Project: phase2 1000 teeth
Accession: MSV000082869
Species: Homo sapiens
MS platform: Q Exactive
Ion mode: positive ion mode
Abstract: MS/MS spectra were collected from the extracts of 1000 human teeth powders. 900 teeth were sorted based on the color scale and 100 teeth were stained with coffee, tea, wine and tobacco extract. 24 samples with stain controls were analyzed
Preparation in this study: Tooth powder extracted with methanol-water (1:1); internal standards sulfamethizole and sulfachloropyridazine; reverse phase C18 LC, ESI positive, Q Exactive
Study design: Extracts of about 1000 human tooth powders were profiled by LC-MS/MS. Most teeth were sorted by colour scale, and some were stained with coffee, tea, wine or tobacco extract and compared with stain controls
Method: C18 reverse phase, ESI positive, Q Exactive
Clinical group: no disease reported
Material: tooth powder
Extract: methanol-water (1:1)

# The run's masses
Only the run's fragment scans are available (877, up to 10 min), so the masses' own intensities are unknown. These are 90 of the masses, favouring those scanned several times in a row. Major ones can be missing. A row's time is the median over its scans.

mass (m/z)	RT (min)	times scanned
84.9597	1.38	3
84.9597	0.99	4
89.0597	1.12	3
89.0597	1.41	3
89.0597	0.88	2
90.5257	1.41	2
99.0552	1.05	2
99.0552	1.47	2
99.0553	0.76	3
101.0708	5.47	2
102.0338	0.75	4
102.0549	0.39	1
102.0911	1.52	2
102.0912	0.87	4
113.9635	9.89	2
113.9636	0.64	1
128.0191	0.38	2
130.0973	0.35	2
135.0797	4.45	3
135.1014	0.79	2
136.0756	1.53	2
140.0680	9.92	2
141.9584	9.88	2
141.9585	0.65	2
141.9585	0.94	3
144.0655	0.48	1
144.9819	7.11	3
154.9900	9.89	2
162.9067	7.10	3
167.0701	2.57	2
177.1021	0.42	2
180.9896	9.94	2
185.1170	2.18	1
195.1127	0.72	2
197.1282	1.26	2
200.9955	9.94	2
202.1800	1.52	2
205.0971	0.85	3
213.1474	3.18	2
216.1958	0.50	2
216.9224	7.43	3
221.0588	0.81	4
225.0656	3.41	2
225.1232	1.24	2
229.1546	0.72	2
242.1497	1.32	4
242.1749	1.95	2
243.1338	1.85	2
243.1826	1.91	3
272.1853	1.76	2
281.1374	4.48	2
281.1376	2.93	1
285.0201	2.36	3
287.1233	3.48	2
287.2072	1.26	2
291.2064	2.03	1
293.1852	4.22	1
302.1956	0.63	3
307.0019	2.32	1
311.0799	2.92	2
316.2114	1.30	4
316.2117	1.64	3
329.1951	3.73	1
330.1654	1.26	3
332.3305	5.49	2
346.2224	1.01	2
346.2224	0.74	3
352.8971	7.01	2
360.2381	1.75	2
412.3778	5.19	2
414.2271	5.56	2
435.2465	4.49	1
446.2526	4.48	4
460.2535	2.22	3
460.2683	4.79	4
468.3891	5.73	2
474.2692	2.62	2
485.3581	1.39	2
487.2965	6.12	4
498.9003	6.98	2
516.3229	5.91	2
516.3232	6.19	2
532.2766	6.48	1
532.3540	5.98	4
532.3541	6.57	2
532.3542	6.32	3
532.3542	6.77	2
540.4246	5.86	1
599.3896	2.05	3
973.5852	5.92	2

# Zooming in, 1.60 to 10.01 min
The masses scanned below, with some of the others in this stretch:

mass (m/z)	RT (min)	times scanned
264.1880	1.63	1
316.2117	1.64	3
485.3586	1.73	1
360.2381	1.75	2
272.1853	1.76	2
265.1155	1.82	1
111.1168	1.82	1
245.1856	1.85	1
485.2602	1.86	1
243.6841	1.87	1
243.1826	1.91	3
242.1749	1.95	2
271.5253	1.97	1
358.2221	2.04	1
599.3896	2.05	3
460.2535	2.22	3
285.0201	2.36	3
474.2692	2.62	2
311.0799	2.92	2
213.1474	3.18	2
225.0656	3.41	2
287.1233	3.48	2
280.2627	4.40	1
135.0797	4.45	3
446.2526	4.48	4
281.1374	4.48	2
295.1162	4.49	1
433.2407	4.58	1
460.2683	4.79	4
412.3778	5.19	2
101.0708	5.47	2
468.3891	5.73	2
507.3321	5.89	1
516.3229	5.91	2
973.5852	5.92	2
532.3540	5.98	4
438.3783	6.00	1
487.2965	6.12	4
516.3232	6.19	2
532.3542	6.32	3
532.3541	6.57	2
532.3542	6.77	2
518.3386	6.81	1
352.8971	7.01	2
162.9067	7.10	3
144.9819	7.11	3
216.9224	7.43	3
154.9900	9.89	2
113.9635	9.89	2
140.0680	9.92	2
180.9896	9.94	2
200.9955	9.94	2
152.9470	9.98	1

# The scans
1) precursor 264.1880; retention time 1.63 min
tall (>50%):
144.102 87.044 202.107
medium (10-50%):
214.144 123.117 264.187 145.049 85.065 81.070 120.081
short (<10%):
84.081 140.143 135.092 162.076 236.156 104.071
No annotation.

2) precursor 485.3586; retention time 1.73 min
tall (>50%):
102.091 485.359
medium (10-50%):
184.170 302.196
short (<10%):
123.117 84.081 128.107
[M+H]+ of C26H48N2O6, probably CC1(C)CC(OC(=O)CCC(=O)OC2CC(C)(C)N(CCO)C(C)(C)C2)CC(C)(C)N1CCO. (p = 0.71). Likely class: Piperidines.
Assigned peaks: 485.359 = precursor; 302.196 = C15H28NO5+ from *OC(=O)CCC(=O)OC1CC(C)(C)N(CCO)C(C)(C)C1; 184.170 = C11H22NO+ from *C1CC(C)(C)N(CCO)C(C)(C)C1; 128.107 = C7H14NO+; 123.117 = C9H15+; 102.091 = C5H12NO+; 84.081 = C5H10N+ tetrahydropyridinium (piperidine type)
Structure candidates for C26H48N2O6 [M+H]+, most likely first: 71% CC1(C)CC(OC(=O)CCC(=O)OC2CC(C)(C)N(CCO)C(C)(C)C2)CC(C)(C)N1CCO; 4% CCON1C(C)(C)CC(OC(=O)CCC(=O)OC2CC(C)(C)N(OCC)C(C)(C)C2)CC1(C)C; 25% not listed

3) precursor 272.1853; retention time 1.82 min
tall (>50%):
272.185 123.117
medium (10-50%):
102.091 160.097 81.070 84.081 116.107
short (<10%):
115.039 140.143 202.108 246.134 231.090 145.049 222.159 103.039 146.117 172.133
Ion C14H26NO4+, likely [M+H]+ of C14H25NO4; structure open. (p = 0.86).
Assigned peaks: 272.185 = precursor; 202.108 = C9H16NO4+; 172.133 = C9H18NO2+; 160.097 = C7H14NO3+; 146.117 = C7H16NO2+; 145.049 = C6H9O4+; 140.143 = C9H18N+; 123.117 = C9H15+; 116.107 = C6H14NO+; 115.039 = C5H7O3+; 103.039 = C4H7O3+; 102.091 = C5H12NO+; 84.081 = C5H10N+; 81.070 = C6H9+
Structure candidates for C14H25NO4 [M+H]+, most likely first: 34% CC1(C)CC(OC(=O)CCCC(=O)O)CC(C)(C)N1; 12% COC(=O)CCC(=O)OC1CC(C)(C)NC(C)(C)C1; 54% not listed

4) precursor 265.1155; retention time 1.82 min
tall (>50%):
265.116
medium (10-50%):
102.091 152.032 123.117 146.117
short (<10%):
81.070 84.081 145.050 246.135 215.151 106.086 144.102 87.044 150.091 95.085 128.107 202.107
Ion C11H18N2NaO4+, likely [M+Na]+ of C11H18N2O4; structure open. (p = 0.77).
Assigned peaks: 265.116 = precursor; 202.107 = C9H16NO4+; 152.032 = C5H7NNaO3+; 150.091 = C9H12NO+; 146.117 = C7H16NO2+; 145.050 = C6H9O4+; 144.102 = C7H14NO2+; 128.107 = C7H14NO+; 123.117 = C9H15+; 106.086 = C4H12NO2+; 102.091 = C5H12NO+; 95.085 = C7H11+; 87.044 = C4H7O2+; 84.081 = C5H10N+; 81.070 = C6H9+
Structure candidates for C11H18N2O4 [M+Na]+, most likely first: 10% Pyroglutamylleucine, CC(C)CC(NC(=O)C1CCC(=O)N1)C(=O)O; 7% CC(C)CC1NC(=O)C(CCC(=O)O)NC1=O; 5% PyroglutamylIsoleucine, CCC(C)C(NC(=O)C1CCC(=O)N1)C(=O)O; 78% not listed

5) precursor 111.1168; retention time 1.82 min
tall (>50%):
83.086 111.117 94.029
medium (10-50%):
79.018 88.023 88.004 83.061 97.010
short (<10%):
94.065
Ion formula C8H15+; adduct and structure open. This scan alone may not settle the call.

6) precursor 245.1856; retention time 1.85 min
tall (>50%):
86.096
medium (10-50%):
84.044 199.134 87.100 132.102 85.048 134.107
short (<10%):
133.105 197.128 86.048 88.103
Likely Leucylleucine, CC(C)CC(N)C(=O)NC(CC(C)C)C(=O)O or a close isomer (C12H24N2O3, [M+H]+). (p = 0.82). Likely class: Carboxylic acids and derivatives.
Assigned peaks: 199.134 = C11H19O3+; 197.128 = C10H17N2O2+; 132.102 = C6H14NO2+; 86.096 = C5H12N+; 84.044 = C4H6NO+
Structure candidates for C12H24N2O3 [M+H]+, most likely first: 23% Leucylleucine, CC(C)CC(N)C(=O)NC(CC(C)C)C(=O)O; 11% H-Leu-Ile-OH, CCC(C)C(NC(=O)C(N)CC(C)C)C(=O)O; 6% H-Ile-Leu-OH, CCC(C)C(N)C(=O)NC(CC(C)C)C(=O)O; 3% Isoleucylisoleucine, CCC(C)C(N)C(=O)NC(C(=O)O)C(C)CC; 57% not listed

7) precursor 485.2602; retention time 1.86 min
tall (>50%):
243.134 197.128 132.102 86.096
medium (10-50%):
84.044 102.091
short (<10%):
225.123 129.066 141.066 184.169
Elutes with scan 4, and the two masses fit one molecule, C11H18N2O4, as [M+Na]+ there and [2M+H]+ here. So this ion is probably C22H37N4O8+.
Assigned peaks: 243.134 = C11H19N2O4+; 225.123 = C11H17N2O3+; 197.128 = C10H17N2O2+; 184.169 = C11H22NO+; 141.066 = C6H9N2O2+; 132.102 = C6H14NO2+; 129.066 = C5H9N2O2+; 102.091 = C5H12NO+; 86.096 = C5H12N+; 84.044 = C4H6NO+

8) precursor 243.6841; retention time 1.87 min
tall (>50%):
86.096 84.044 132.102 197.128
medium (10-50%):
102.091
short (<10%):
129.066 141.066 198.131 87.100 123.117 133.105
Unassigned.

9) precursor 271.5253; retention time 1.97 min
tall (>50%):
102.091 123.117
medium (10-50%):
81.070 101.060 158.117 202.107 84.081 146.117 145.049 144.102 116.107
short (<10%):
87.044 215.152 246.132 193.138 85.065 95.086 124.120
Unknown.

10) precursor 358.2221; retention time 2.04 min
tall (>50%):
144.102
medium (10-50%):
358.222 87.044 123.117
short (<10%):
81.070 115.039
Ion C18H32NO6+, likely [M+H]+ of C18H31NO6; structure open. (p = 0.71).
Assigned peaks: 358.222 = precursor; 144.102 = C7H14NO2+; 123.117 = C9H15+; 115.039 = C5H7O3+; 87.044 = C4H7O2+; 81.070 = C6H9+

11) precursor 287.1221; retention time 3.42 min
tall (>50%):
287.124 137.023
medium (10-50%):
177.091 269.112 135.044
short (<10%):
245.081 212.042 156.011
Losses from the precursor: H2O to 269.112. Formula candidates: C12H19N2O6+ 0.58. The first would be C12H18N2O6 as [M+H]+. If C12H19N2O6+: fragment formulas: 269.112 C12H17N2O5+, 177.091 C11H13O2+, 137.023 C7H5O3+, 135.044 C8H7O2+.

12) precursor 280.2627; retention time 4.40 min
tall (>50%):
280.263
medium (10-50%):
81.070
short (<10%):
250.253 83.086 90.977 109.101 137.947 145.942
Tentatively the lipid FA 18:2 amide (C18H33NO, [M+H]+). (p = 0.61).
Assigned peaks: 280.263 = precursor; 250.253 = C17H32N+; 109.101 = C8H13+; 83.086 = C6H11+; 81.070 = C6H9+

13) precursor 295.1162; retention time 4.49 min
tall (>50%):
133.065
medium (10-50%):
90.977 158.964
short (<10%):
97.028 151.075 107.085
Best ion formula, uncertain: C15H19O6+. This scan alone may not settle the call. (p = 0.89).
Assigned peaks: 151.075 = C9H11O2+; 133.065 = C9H9O+; 107.085 = C8H11+; 97.028 = C5H5O2+

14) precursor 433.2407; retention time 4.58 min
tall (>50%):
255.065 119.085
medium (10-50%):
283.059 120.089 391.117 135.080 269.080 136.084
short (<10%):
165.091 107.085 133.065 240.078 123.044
Fragments with one fitting formula: 119.085 C9H11+, 107.085 C8H11+.

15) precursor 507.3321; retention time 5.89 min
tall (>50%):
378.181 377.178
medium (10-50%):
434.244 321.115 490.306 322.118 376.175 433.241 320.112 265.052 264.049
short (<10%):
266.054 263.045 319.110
Best ion formula, uncertain: C27H48NaO7+. Another ion of the same compound would help confirm this. Much of the strong signal is not assigned to this ion.

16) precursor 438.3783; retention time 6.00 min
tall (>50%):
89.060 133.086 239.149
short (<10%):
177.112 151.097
Ion C23H52NO6+, likely [M+NH4]+ of C23H48O6; structure open. (p = 0.89). Likely class: Organooxygen compounds.
Assigned peaks: 239.149 = C10H23O6+; 151.097 = C6H15O4+
Structure candidates for C23H48O6 [M+NH4]+, most likely first: 20% 2-[2-[2-[2-(2-tridecoxyethoxy)ethoxy]ethoxy]ethoxy]ethanol, CCCCCCCCCCCCCOCCOCCOCCOCCOCCO; 11% CCCCCCCCCCCC(C)OCCOCCOCCOCCOCCO (in silico); 69% not listed

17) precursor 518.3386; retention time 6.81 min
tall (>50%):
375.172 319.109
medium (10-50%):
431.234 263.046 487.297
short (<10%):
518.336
Losses from the precursor: CH5N to 487.297. Formula candidates: C30H49NO4P+ 0.26.

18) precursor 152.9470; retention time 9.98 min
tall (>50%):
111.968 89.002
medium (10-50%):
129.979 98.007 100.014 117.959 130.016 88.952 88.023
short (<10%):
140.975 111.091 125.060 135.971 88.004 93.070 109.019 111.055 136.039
No confident match or formula.

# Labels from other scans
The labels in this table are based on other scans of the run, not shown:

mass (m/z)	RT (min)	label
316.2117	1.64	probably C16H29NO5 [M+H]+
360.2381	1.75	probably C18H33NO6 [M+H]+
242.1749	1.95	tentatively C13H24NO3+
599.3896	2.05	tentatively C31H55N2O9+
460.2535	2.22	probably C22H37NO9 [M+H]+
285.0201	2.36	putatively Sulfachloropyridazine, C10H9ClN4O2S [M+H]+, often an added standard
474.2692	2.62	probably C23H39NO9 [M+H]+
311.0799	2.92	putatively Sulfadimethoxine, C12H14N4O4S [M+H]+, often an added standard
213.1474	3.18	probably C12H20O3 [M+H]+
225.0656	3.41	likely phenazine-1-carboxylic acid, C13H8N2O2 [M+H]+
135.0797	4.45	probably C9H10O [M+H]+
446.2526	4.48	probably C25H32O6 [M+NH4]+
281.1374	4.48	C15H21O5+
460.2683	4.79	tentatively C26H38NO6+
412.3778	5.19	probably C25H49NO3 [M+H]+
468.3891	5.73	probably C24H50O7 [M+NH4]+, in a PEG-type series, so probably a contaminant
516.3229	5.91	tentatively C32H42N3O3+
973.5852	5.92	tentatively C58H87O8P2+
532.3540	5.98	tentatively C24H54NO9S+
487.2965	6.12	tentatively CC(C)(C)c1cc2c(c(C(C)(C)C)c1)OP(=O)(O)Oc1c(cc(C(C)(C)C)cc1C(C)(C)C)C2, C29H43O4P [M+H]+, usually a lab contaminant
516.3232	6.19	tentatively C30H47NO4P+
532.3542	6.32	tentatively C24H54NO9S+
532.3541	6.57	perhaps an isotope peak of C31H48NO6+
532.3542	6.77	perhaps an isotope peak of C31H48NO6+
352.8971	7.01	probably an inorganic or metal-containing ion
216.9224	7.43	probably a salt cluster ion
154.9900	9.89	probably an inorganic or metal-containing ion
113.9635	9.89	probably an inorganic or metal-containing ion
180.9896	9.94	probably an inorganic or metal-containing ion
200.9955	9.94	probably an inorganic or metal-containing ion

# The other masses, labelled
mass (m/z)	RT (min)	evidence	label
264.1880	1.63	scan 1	unknown
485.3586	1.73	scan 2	likely CC1(C)CC(OC(=O)CCC(=O)OC2CC(C)(C)N(CCO)C(C)(C)C2)CC(C)(C)N1CCO, C26H48N2O6 [M+H]+, usually a lab contaminant
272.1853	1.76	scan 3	probably C14H25NO4 [M+H]+
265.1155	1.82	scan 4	probably C11H18N2O4 [M+Na]+
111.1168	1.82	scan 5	probably C8H15+
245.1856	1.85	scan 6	likely Leucylleucine or an isomer, C12H24N2O3 [M+H]+
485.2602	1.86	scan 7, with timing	probably [2M+H]+ of the molecule that gives 265.1155 (C11H18N2O4)
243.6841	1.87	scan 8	unknown
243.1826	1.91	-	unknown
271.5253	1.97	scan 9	unknown
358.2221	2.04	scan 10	probably C18H31NO6 [M+H]+
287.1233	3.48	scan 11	unknown
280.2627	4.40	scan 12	tentatively FA 18:2 amide, C18H33NO [M+H]+
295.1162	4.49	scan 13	tentatively C15H19O6+
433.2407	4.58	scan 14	unknown
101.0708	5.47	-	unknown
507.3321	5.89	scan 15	tentatively C27H48NaO7+ (the spectrum may be mixed)
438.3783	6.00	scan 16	probably C23H48O6 [M+NH4]+, in a PEG-type series, so probably a contaminant
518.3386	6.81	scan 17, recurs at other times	unknown (perhaps background, or a peak's tail)
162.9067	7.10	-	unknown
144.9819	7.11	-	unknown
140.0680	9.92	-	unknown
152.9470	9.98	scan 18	unknown

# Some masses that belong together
- At 1.82 min, 2 masses probably come from one molecule, C11H18N2O4: 265.1155 [M+Na]+ and 485.2602 [2M+H]+.